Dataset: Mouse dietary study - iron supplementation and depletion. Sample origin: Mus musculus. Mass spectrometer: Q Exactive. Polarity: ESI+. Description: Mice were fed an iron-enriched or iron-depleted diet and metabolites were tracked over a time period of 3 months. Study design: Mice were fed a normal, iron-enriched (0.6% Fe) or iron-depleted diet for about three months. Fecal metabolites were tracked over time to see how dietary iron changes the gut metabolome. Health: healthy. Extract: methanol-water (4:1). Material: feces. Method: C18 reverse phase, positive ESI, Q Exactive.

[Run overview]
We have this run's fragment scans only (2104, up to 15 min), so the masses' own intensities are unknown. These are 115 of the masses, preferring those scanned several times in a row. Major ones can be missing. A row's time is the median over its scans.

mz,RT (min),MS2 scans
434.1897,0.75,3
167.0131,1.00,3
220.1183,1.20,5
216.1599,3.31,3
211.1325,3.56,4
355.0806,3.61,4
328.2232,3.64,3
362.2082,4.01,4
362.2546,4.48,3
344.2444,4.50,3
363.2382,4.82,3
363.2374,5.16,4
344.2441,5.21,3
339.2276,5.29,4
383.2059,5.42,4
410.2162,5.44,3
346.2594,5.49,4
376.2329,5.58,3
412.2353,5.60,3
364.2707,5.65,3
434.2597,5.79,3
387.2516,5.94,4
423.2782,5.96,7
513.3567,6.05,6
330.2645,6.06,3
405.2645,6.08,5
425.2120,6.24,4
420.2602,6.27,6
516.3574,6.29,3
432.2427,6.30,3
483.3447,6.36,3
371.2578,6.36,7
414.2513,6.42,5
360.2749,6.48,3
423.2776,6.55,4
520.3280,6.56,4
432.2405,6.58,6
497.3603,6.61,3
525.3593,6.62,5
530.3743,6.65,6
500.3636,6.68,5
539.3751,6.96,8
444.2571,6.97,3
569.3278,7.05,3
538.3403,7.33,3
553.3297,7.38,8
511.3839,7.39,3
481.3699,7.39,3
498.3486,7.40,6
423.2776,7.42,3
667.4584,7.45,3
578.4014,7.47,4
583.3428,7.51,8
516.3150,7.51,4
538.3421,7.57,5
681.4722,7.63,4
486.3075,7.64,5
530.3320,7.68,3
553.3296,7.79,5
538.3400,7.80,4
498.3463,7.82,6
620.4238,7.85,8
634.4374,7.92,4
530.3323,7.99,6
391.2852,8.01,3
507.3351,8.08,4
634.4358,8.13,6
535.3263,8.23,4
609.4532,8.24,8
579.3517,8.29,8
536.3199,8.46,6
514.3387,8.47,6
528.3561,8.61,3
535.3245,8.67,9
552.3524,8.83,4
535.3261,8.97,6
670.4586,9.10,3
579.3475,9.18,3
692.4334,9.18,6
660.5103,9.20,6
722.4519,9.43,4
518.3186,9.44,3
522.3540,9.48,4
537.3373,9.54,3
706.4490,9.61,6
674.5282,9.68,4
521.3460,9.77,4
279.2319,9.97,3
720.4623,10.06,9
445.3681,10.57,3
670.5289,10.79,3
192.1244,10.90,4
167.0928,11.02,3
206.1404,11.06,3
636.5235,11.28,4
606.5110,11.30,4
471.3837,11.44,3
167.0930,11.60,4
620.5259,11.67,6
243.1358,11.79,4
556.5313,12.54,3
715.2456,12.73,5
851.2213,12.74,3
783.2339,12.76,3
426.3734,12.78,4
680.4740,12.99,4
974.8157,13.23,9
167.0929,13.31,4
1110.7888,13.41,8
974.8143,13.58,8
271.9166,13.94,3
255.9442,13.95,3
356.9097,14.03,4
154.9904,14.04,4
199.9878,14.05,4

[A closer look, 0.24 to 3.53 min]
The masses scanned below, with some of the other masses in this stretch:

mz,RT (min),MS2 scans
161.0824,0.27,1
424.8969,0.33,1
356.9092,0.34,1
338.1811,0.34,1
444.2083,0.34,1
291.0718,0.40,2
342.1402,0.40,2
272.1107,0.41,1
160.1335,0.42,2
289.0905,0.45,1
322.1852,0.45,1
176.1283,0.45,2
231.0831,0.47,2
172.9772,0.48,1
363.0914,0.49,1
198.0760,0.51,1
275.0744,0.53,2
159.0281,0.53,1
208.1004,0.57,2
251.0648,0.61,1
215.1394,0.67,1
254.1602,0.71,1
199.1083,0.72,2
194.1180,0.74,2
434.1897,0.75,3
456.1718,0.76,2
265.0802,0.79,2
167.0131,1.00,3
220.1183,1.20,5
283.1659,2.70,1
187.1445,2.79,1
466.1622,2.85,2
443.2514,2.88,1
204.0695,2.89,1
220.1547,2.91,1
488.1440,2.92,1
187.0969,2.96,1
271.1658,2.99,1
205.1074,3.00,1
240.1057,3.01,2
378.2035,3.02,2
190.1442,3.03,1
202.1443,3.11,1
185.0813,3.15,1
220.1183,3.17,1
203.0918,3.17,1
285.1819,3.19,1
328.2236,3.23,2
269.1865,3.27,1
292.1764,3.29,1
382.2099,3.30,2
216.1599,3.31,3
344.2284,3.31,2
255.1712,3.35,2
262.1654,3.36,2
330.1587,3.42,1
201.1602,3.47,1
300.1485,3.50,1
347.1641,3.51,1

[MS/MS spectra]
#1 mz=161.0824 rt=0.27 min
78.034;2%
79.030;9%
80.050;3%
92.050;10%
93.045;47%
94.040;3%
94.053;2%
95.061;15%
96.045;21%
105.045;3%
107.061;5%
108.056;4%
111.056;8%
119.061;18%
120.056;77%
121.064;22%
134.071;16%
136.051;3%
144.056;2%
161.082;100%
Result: The ion is C8H9N4+. Estimated probability 1.00.
Peak formulas, by exact mass: 79.030 C4H3N2+; 92.050 C6H6N+; 93.045 C5H5N2+; 94.040 C4H4N3+; 95.061 C5H7N2+; 107.061 C6H7N2+; 108.056 C5H6N3+; 119.061 C7H7N2+; 120.056 C6H6N3+; 121.064 C6H7N3+•; 134.071 C7H8N3+; 161.082 precursor

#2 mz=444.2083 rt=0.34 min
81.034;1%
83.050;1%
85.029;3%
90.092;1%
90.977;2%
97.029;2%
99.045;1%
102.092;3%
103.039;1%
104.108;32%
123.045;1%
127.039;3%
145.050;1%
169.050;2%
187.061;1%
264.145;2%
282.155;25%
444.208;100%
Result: The ion is C17H34NO12+. Estimated probability 0.97.
Possible structures for C17H34NO12 [M]+ (probability): C[N+](C)(C)CCOOCC1OC(OC2(CO)OC(CO)C(O)C2O)C(O)C(O)C1O (11%); other (89%)
Peak formulas, by exact mass: 85.029 C4H5O2+; 90.092 C4H12NO+; 97.029 C5H5O2+; 102.092 C5H12NO+; 104.108 C5H14NO+; 127.039 C6H7O3+; 145.050 C6H9O4+; 169.050 C8H9O4+; 264.145 C11H22NO6+; 282.155 C11H24NO7+; 444.208 precursor

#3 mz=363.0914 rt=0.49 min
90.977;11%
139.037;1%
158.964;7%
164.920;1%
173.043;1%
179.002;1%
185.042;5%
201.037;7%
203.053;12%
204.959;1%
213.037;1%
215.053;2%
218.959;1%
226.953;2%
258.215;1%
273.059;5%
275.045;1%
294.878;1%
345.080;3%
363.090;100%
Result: Ion C12H20NaO11+, likely [M+Na]+ of C12H20O11; structure open. Estimated probability 0.96.
Peak formulas, by exact mass: 139.037 C5H8NaO3+; 173.043 C5H10NaO5+; 185.042 C6H10NaO5+; 201.037 C6H10NaO6+; 203.053 C6H12NaO6+; 213.037 C7H10NaO6+; 215.053 C7H12NaO6+; 273.059 C9H14NaO8+; 345.080 C12H18NaO10+; 363.090 precursor

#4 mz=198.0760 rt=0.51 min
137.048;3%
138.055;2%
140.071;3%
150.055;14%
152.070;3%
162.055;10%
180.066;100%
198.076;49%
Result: Ion C9H12NO4+, likely [M+H]+ of C9H11NO4; structure open. Estimated probability 0.87.
Possible structures for C9H11NO4 [M+H]+ (probability): 3-hydroxy-2-(4-hydroxyanilino)propanoic acid, O=C(O)C(CO)Nc1ccc(O)cc1 (22%); O=C(O)c1ccc(O)c(NCCO)c1 (in silico) (11%); other (67%)
Peak formulas, by exact mass: 150.055 C8H8NO2+; 162.055 C9H8NO2+; 180.066 C9H10NO3+; 198.076 precursor

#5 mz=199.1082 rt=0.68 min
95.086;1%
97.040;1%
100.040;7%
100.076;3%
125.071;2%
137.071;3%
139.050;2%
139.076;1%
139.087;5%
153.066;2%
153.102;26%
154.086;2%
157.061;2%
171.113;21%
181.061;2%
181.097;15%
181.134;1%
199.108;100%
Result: The ion is C9H15N2O3+. Estimated probability 0.99. Class: Carboxylic acids and derivatives.
Peak formulas, by exact mass: 95.086 C7H11+; 97.040 C4H5N2O+; 100.040 C4H6NO2+; 100.076 C5H10NO+; 125.071 C6H9N2O+; 137.071 C7H9N2O+; 139.050 C6H7N2O2+; 139.076 C8H11O2+; 139.087 C7H11N2O+; 153.066 C7H9N2O2+; 153.102 C8H13N2O+; 154.086 C8H12NO2+; 157.061 C6H9N2O3+; 171.113 C8H15N2O2+; 181.097 C9H13N2O2+; 199.108 precursor

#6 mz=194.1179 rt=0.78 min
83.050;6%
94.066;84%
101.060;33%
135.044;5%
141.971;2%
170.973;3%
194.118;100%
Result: The ion is C11H16NO2+. Estimated probability 0.99.
Peak formulas, by exact mass: 83.050 C5H7O+; 94.066 C6H8N+; 101.060 C5H9O2+; 135.044 C8H7O2+; 194.118 precursor

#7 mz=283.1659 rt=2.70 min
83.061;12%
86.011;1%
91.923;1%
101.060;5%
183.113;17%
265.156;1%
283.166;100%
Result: Best ion formula, uncertain: C14H23N2O4+. Estimated probability 0.62.
Possible structures for C14H23N2O4 [M]+ (probability): Cc1n(CCCCC(=O)O)cc[n+]1CCCCC(=O)O (in silico) (16%); other (84%)
Peak formulas, by exact mass: 83.061 C4H7N2+; 101.060 C5H9O2+; 183.113 C9H15N2O2+; 265.156 C14H21N2O3+; 283.166 precursor

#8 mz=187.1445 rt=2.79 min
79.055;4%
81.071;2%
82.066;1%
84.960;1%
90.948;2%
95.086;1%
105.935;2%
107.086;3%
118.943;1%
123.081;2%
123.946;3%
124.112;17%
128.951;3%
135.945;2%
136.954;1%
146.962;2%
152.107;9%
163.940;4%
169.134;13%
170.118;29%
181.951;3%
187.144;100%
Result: Ion C9H19N2O2+, likely [M+H]+ of C9H18N2O2; structure open. Estimated probability 0.80.
Peak formulas, by exact mass: 79.055 C6H7+; 81.071 C6H9+; 82.066 C5H8N+; 95.086 C7H11+; 107.086 C8H11+; 123.081 C8H11O+; 124.112 C8H14N+; 152.107 C9H14NO+; 169.134 C9H17N2O+; 170.118 C9H16NO2+; 187.144 precursor

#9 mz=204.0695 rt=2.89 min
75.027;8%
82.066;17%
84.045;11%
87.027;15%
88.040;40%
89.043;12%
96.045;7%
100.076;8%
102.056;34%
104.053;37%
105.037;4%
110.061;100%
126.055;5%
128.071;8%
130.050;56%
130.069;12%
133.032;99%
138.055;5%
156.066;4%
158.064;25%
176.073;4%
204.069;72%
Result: Best ion formula, uncertain: C8H14NO3S+. Estimated probability 0.74. Class: Carboxylic acids and derivatives.
Peak formulas, by exact mass: 75.027 C3H7S+; 82.066 C5H8N+; 84.045 C4H6NO+; 87.027 C4H7S+; 88.040 C3H6NO2+; 96.045 C5H6NO+; 100.076 C5H10NO+; 102.056 C4H8NO2+; 104.053 C4H10NS+; 105.037 C4H9OS+; 110.061 C6H8NO+; 126.055 C6H8NO2+; 128.071 C6H10NO2+; 130.050 C5H8NO3+; 130.069 C6H12NS+; 133.032 C5H9O2S+; 138.055 C7H8NO2+; 158.064 C7H12NOS+; 204.069 precursor

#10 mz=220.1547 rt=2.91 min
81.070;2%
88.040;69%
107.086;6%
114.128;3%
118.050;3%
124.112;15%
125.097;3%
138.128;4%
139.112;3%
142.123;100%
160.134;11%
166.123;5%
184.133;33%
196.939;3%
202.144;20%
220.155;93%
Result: The ion is C10H22NO4+. Estimated probability 1.00.
Peak formulas, by exact mass: 88.040 C3H6NO2+; 107.086 C8H11+; 124.112 C8H14N+; 138.128 C9H16N+; 142.123 C8H16NO+; 160.134 C8H18NO2+; 166.123 C10H16NO+; 184.133 C10H18NO2+; 202.144 C10H20NO3+; 220.155 precursor

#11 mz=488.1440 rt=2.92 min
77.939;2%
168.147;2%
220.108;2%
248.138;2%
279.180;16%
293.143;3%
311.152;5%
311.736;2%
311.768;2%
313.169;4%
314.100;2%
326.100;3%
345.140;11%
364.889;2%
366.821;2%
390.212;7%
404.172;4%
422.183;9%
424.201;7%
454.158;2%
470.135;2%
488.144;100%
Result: Precursor loses H2O to 470.135, H2S to 454.158.

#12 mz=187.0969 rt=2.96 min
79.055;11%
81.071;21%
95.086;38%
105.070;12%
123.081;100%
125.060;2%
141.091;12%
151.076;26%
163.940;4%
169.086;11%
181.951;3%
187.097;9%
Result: The ion is C9H15O4+. Estimated probability 1.00.
Peak formulas, by exact mass: 79.055 C6H7+; 81.071 C6H9+; 95.086 C7H11+; 105.070 C8H9+; 123.081 C8H11O+; 141.091 C8H13O2+; 151.076 C9H11O2+; 169.086 C9H13O3+; 187.097 precursor

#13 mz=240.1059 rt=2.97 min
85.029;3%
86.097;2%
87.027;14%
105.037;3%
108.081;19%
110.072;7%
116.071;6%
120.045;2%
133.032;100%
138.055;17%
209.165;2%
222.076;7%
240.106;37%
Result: Ion C12H18NO2S+, likely [M+H]+ of C12H17NO2S; structure open. Estimated probability 0.92. Class: Carboxylic acids and derivatives.
Peak formulas, by exact mass: 87.027 C4H7S+; 108.081 C7H10N+; 116.071 C5H10NO2+; 133.032 C5H9O2S+; 138.055 C7H8NO2+; 240.106 precursor

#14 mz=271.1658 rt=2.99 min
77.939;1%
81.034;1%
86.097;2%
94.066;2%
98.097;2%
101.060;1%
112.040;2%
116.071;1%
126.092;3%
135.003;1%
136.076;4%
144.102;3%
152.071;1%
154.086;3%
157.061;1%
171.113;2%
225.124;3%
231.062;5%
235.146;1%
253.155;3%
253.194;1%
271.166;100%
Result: Best ion formula, uncertain: C13H23N2O4+. A better scan would help confirm this. Estimated probability 0.78.
Peak formulas, by exact mass: 81.034 C5H5O+; 86.097 C5H12N+; 94.066 C6H8N+; 98.097 C6H12N+; 101.060 C5H9O2+; 112.040 C5H6NO2+; 116.071 C5H10NO2+; 126.092 C7H12NO+; 136.076 C8H10NO+; 144.102 C7H14NO2+; 152.071 C8H10NO2+; 154.086 C8H12NO2+; 157.061 C6H9N2O3+; 171.113 C8H15N2O2+; 225.124 C11H17N2O3+; 235.146 C13H19N2O2+; 253.155 C13H21N2O3+; 271.166 precursor

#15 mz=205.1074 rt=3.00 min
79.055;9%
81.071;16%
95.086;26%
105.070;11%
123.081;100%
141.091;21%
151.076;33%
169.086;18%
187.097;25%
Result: Ion C9H17O5+, likely [M+H]+ of C9H16O5; structure open. Estimated probability 0.99.
Possible structures for C9H16O5 [M+H]+ (probability): 4-hydroxynonanedioic acid, O=C(O)CCCCC(O)CCC(=O)O (15%); 3-hydroxynonanedioic acid, O=C(O)CCCCCC(O)CC(=O)O (in silico) (8%); 2-hydroxynonanedioic acid, O=C(O)CCCCCCC(O)C(=O)O (7%); other (70%)
Peak formulas, by exact mass: 79.055 C6H7+; 81.071 C6H9+; 95.086 C7H11+; 105.070 C8H9+; 123.081 C8H11O+; 141.091 C8H13O2+; 151.076 C9H11O2+; 169.086 C9H13O3+; 187.097 C9H15O4+

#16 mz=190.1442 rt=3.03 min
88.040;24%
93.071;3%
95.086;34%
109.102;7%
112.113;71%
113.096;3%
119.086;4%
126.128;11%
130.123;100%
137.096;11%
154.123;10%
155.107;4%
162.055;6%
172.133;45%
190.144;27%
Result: Ion C9H20NO3+, likely [M+H]+ of C9H19NO3; structure open. Estimated probability 0.99. Class: Carboxylic acids and derivatives.
Possible structures for C9H19NO3 [M+H]+ (probability): CCCCCC(O)C(N)CC(=O)O (in silico) (19%); CCCCC(O)CC(N)CC(=O)O (in silico) (3%); other (78%)
Peak formulas, by exact mass: 88.040 C3H6NO2+; 95.086 C7H11+; 109.102 C8H13+; 112.113 C7H14N+; 119.086 C9H11+; 126.128 C8H16N+; 130.123 C7H16NO+; 137.096 C9H13O+; 154.123 C9H16NO+; 155.107 C9H15O2+; 172.133 C9H18NO2+; 190.144 precursor

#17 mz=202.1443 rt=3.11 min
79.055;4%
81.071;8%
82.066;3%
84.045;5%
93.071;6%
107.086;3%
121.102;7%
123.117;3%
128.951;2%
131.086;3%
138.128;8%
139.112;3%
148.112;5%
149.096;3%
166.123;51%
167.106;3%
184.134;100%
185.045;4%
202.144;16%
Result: Ion C10H20NO3+, likely [M+H]+ of C10H19NO3; structure open. Estimated probability 0.81.
Possible structures for C10H19NO3 [M+H]+ (probability): 10-amino-9-oxodecanoic acid, NCC(=O)CCCCCCCC(=O)O (10%); other (90%)
Peak formulas, by exact mass: 81.071 C6H9+; 84.045 C4H6NO+; 93.071 C7H9+; 121.102 C9H13+; 138.128 C9H16N+; 148.112 C10H14N+; 166.123 C10H16NO+; 184.134 C10H18NO2+; 202.144 precursor

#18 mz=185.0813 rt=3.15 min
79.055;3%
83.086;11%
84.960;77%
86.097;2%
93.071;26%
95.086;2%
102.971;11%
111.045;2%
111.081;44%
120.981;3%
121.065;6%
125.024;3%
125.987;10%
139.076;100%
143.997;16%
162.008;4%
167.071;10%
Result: Best ion formula, uncertain: C9H13O4+. Estimated probability 0.54.
Peak formulas, by exact mass: 83.086 C6H11+; 93.071 C7H9+; 111.081 C7H11O+; 121.065 C8H9O+; 139.076 C8H11O2+; 167.071 C9H11O3+

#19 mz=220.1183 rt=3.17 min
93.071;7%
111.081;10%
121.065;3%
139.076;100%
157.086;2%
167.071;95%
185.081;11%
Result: The ion is C9H18NO5+. Estimated probability 1.00.
Peak formulas, by exact mass: 93.071 C7H9+; 111.081 C7H11O+; 139.076 C8H11O2+; 167.071 C9H11O3+; 185.081 C9H13O4+

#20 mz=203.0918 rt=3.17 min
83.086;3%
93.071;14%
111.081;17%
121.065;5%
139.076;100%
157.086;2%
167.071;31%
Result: Ion C9H15O5+, likely [M+H]+ of C9H14O5; structure open. Estimated probability 0.90.
Peak formulas, by exact mass: 93.071 C7H9+; 111.081 C7H11O+; 121.065 C8H9O+; 139.076 C8H11O2+; 167.071 C9H11O3+

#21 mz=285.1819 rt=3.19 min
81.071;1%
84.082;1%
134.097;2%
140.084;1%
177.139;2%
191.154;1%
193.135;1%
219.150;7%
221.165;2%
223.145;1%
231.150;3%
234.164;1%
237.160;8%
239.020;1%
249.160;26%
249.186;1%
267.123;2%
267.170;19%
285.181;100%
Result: Ion C14H25N2O4+, likely [M+H]+ of C14H24N2O4; structure open. Estimated probability 0.91.
Possible structures for C14H24N2O4 [M+H]+ (probability): CC(C)(C)CCc1cn2c(n1)C(O)C(O)C(O)C2CO (16%); CCCCCCc1cnc(C(O)C(O)C(O)CO)cn1 (in silico) (3%); other (81%)
Peak formulas, by exact mass: 134.097 C9H12N+; 177.139 C11H17N2+; 193.135 C11H17N2O+; 219.150 C13H19N2O+; 221.165 C13H21N2O+; 223.145 C12H19N2O2+; 231.150 C14H19N2O+; 237.160 C13H21N2O2+; 249.160 C14H21N2O2+; 267.170 C14H23N2O3+; 285.181 precursor

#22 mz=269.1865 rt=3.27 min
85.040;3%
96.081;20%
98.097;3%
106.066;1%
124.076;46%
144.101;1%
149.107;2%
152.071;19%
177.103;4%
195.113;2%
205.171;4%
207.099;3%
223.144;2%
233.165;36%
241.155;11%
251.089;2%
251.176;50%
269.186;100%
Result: Best ion formula, uncertain: C14H25N2O3+. Estimated probability 0.67.
Peak formulas, by exact mass: 85.040 C3H5N2O+; 96.081 C6H10N+; 98.097 C6H12N+; 124.076 C7H10NO+; 152.071 C8H10NO2+; 195.113 C10H15N2O2+; 205.171 C13H21N2+; 233.165 C14H21N2O+; 241.155 C12H21N2O3+; 251.176 C14H23N2O2+; 269.186 precursor

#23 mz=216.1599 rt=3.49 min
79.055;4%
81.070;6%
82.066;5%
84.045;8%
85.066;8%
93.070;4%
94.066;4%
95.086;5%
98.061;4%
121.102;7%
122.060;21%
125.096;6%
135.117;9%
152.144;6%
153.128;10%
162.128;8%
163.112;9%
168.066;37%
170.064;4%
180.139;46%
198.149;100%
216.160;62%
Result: Ion C11H22NO3+, likely [M+H]+ of C11H21NO3; structure open. Estimated probability 0.90.
Peak formulas, by exact mass: 79.055 C6H7+; 81.070 C6H9+; 82.066 C5H8N+; 84.045 C4H6NO+; 85.066 C5H9O+; 93.070 C7H9+; 94.066 C6H8N+; 95.086 C7H11+; 98.061 C5H8NO+; 121.102 C9H13+; 125.096 C8H13O+; 135.117 C10H15+; 152.144 C10H18N+; 153.128 C10H17O+; 162.128 C11H16N+; 163.112 C11H15O+; 180.139 C11H18NO+; 198.149 C11H20NO2+; 216.160 precursor

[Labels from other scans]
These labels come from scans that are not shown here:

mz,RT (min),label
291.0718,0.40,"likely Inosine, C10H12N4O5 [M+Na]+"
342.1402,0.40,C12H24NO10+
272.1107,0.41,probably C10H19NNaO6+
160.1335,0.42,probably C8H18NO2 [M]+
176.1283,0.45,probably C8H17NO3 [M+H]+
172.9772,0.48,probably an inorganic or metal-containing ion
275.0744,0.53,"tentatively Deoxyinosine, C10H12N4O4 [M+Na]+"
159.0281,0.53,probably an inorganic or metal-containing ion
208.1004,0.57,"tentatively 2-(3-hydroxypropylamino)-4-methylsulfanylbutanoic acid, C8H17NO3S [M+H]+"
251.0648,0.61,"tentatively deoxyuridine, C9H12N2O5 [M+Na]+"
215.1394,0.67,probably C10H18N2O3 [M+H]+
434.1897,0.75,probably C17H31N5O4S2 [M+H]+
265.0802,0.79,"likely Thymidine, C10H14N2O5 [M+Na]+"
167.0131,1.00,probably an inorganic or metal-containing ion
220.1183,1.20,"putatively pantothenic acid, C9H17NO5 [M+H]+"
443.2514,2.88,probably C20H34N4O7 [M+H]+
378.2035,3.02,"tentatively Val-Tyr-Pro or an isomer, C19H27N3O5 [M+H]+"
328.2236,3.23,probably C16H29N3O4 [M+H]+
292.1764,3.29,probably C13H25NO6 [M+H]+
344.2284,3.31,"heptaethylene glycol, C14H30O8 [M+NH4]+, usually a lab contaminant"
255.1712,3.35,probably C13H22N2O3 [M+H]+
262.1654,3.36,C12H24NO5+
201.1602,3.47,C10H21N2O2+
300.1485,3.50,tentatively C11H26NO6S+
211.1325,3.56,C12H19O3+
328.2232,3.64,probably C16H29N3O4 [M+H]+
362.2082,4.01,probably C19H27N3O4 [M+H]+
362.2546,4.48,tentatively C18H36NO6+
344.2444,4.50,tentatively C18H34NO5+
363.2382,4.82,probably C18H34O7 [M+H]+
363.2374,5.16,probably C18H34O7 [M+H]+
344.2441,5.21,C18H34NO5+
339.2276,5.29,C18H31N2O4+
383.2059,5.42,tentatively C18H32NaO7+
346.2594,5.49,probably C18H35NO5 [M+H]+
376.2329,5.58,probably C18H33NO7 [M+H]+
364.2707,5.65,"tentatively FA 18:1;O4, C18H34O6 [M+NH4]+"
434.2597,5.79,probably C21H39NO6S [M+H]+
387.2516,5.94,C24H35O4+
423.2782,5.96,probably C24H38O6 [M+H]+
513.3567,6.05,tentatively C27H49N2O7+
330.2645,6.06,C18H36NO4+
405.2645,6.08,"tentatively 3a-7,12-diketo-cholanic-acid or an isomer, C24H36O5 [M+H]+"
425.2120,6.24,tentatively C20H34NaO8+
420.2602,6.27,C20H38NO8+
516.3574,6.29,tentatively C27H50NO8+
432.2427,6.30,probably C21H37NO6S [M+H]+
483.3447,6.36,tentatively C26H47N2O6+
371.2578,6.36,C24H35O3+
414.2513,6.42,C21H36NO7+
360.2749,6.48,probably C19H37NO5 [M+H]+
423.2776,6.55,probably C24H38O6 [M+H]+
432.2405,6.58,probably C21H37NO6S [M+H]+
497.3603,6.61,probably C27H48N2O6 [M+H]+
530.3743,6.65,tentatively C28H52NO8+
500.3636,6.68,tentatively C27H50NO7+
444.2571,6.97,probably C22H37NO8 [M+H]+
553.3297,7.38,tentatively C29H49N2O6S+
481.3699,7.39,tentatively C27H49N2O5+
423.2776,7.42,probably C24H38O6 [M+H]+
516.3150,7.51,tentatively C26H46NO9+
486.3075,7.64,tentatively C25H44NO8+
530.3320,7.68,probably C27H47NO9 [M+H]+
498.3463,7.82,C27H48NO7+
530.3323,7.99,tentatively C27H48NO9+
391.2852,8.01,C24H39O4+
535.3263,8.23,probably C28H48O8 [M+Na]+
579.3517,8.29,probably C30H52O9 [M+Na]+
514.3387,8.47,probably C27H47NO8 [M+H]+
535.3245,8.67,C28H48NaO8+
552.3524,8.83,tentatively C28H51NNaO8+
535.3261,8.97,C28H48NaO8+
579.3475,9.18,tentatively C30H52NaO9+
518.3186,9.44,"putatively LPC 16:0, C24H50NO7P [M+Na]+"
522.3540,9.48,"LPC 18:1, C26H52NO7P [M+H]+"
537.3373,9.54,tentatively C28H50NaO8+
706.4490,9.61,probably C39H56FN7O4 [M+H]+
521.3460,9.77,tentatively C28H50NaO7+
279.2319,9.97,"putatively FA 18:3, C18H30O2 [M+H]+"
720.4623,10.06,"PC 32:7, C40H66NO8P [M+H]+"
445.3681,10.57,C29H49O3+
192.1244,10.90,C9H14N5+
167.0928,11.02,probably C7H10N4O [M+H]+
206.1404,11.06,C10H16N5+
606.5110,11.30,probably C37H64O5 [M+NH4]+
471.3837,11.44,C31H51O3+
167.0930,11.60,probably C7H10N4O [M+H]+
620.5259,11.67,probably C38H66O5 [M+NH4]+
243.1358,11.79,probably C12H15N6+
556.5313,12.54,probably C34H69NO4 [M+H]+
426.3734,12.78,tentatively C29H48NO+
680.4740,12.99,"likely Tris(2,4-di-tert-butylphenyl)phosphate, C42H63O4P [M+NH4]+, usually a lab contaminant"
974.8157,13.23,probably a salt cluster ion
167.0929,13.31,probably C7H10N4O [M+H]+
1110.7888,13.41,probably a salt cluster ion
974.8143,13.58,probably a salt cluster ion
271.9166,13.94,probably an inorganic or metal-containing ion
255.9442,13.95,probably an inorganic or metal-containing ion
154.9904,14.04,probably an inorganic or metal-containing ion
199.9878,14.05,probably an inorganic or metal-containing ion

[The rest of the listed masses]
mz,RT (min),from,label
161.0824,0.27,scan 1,C8H9N4+
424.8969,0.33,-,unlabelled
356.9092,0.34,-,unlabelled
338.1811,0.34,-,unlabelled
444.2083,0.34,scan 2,C17H34NO12+
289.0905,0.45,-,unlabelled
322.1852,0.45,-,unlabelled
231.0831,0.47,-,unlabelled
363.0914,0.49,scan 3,probably C12H20O11 [M+Na]+
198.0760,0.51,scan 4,probably C9H11NO4 [M+H]+
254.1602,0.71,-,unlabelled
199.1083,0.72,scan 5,C9H15N2O3+
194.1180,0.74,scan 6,C11H16NO2+
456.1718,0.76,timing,probably [M+Na]+ of the molecule that gives 434.1897 (C17H31N5O4S2)
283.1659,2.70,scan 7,tentatively C14H23N2O4+
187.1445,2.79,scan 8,probably C9H18N2O2 [M+H]+
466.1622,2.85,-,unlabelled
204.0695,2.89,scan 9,tentatively C8H14NO3S+
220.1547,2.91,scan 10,C10H22NO4+
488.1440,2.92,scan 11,unlabelled
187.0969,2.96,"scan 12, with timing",probably [M+H-H2O]+ of the molecule that gives 205.1074 (C9H16O5)
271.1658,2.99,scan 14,tentatively C13H23N2O4+
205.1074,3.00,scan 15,probably C9H16O5 [M+H]+
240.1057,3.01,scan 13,probably C12H17NO2S [M+H]+
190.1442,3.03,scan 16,probably C9H19NO3 [M+H]+
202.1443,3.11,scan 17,probably C10H19NO3 [M+H]+
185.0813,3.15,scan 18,tentatively C9H13O4+
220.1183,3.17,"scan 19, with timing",probably [M+NH4]+ of the molecule that gives 203.0918 (C9H14O5)
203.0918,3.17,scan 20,probably C9H14O5 [M+H]+
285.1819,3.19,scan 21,probably C14H24N2O4 [M+H]+
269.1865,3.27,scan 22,tentatively C14H25N2O3+
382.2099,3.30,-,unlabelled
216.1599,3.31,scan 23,probably C11H21NO3 [M+H]+
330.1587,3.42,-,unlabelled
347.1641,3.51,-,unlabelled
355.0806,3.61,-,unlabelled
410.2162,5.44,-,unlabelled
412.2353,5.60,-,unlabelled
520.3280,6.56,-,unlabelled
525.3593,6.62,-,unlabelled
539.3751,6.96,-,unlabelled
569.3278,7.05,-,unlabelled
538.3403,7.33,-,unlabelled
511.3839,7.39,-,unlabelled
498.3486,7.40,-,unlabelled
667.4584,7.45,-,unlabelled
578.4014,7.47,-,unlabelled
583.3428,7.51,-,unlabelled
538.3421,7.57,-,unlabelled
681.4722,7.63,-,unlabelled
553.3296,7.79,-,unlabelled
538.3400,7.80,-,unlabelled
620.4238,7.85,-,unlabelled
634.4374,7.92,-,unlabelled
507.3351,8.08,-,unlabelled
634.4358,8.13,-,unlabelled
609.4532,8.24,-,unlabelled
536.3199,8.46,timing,probably [M+Na]+ of the molecule that gives 514.3387 (C27H47NO8)
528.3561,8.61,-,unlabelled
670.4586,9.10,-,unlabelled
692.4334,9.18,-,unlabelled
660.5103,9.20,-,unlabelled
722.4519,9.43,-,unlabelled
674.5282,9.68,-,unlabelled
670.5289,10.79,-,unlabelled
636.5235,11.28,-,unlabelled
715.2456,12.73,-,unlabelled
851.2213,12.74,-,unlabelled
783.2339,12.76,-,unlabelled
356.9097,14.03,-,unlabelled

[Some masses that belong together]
- At 0.75 min, 2 masses probably come from one molecule, C17H31N5O4S2: 434.1897 [M+H]+ and 456.1718 [M+Na]+.
- At 3.00 min, 2 masses probably come from one molecule, C9H16O5: 205.1074 [M+H]+ and 187.0969 [M+H-H2O]+.
- At 3.17 min, 2 masses probably come from one molecule, C9H14O5: 203.0918 [M+H]+ and 220.1183 [M+NH4]+.
- At 8.47 min, 2 masses probably come from one molecule, C27H47NO8: 514.3387 [M+H]+ and 536.3199 [M+Na]+.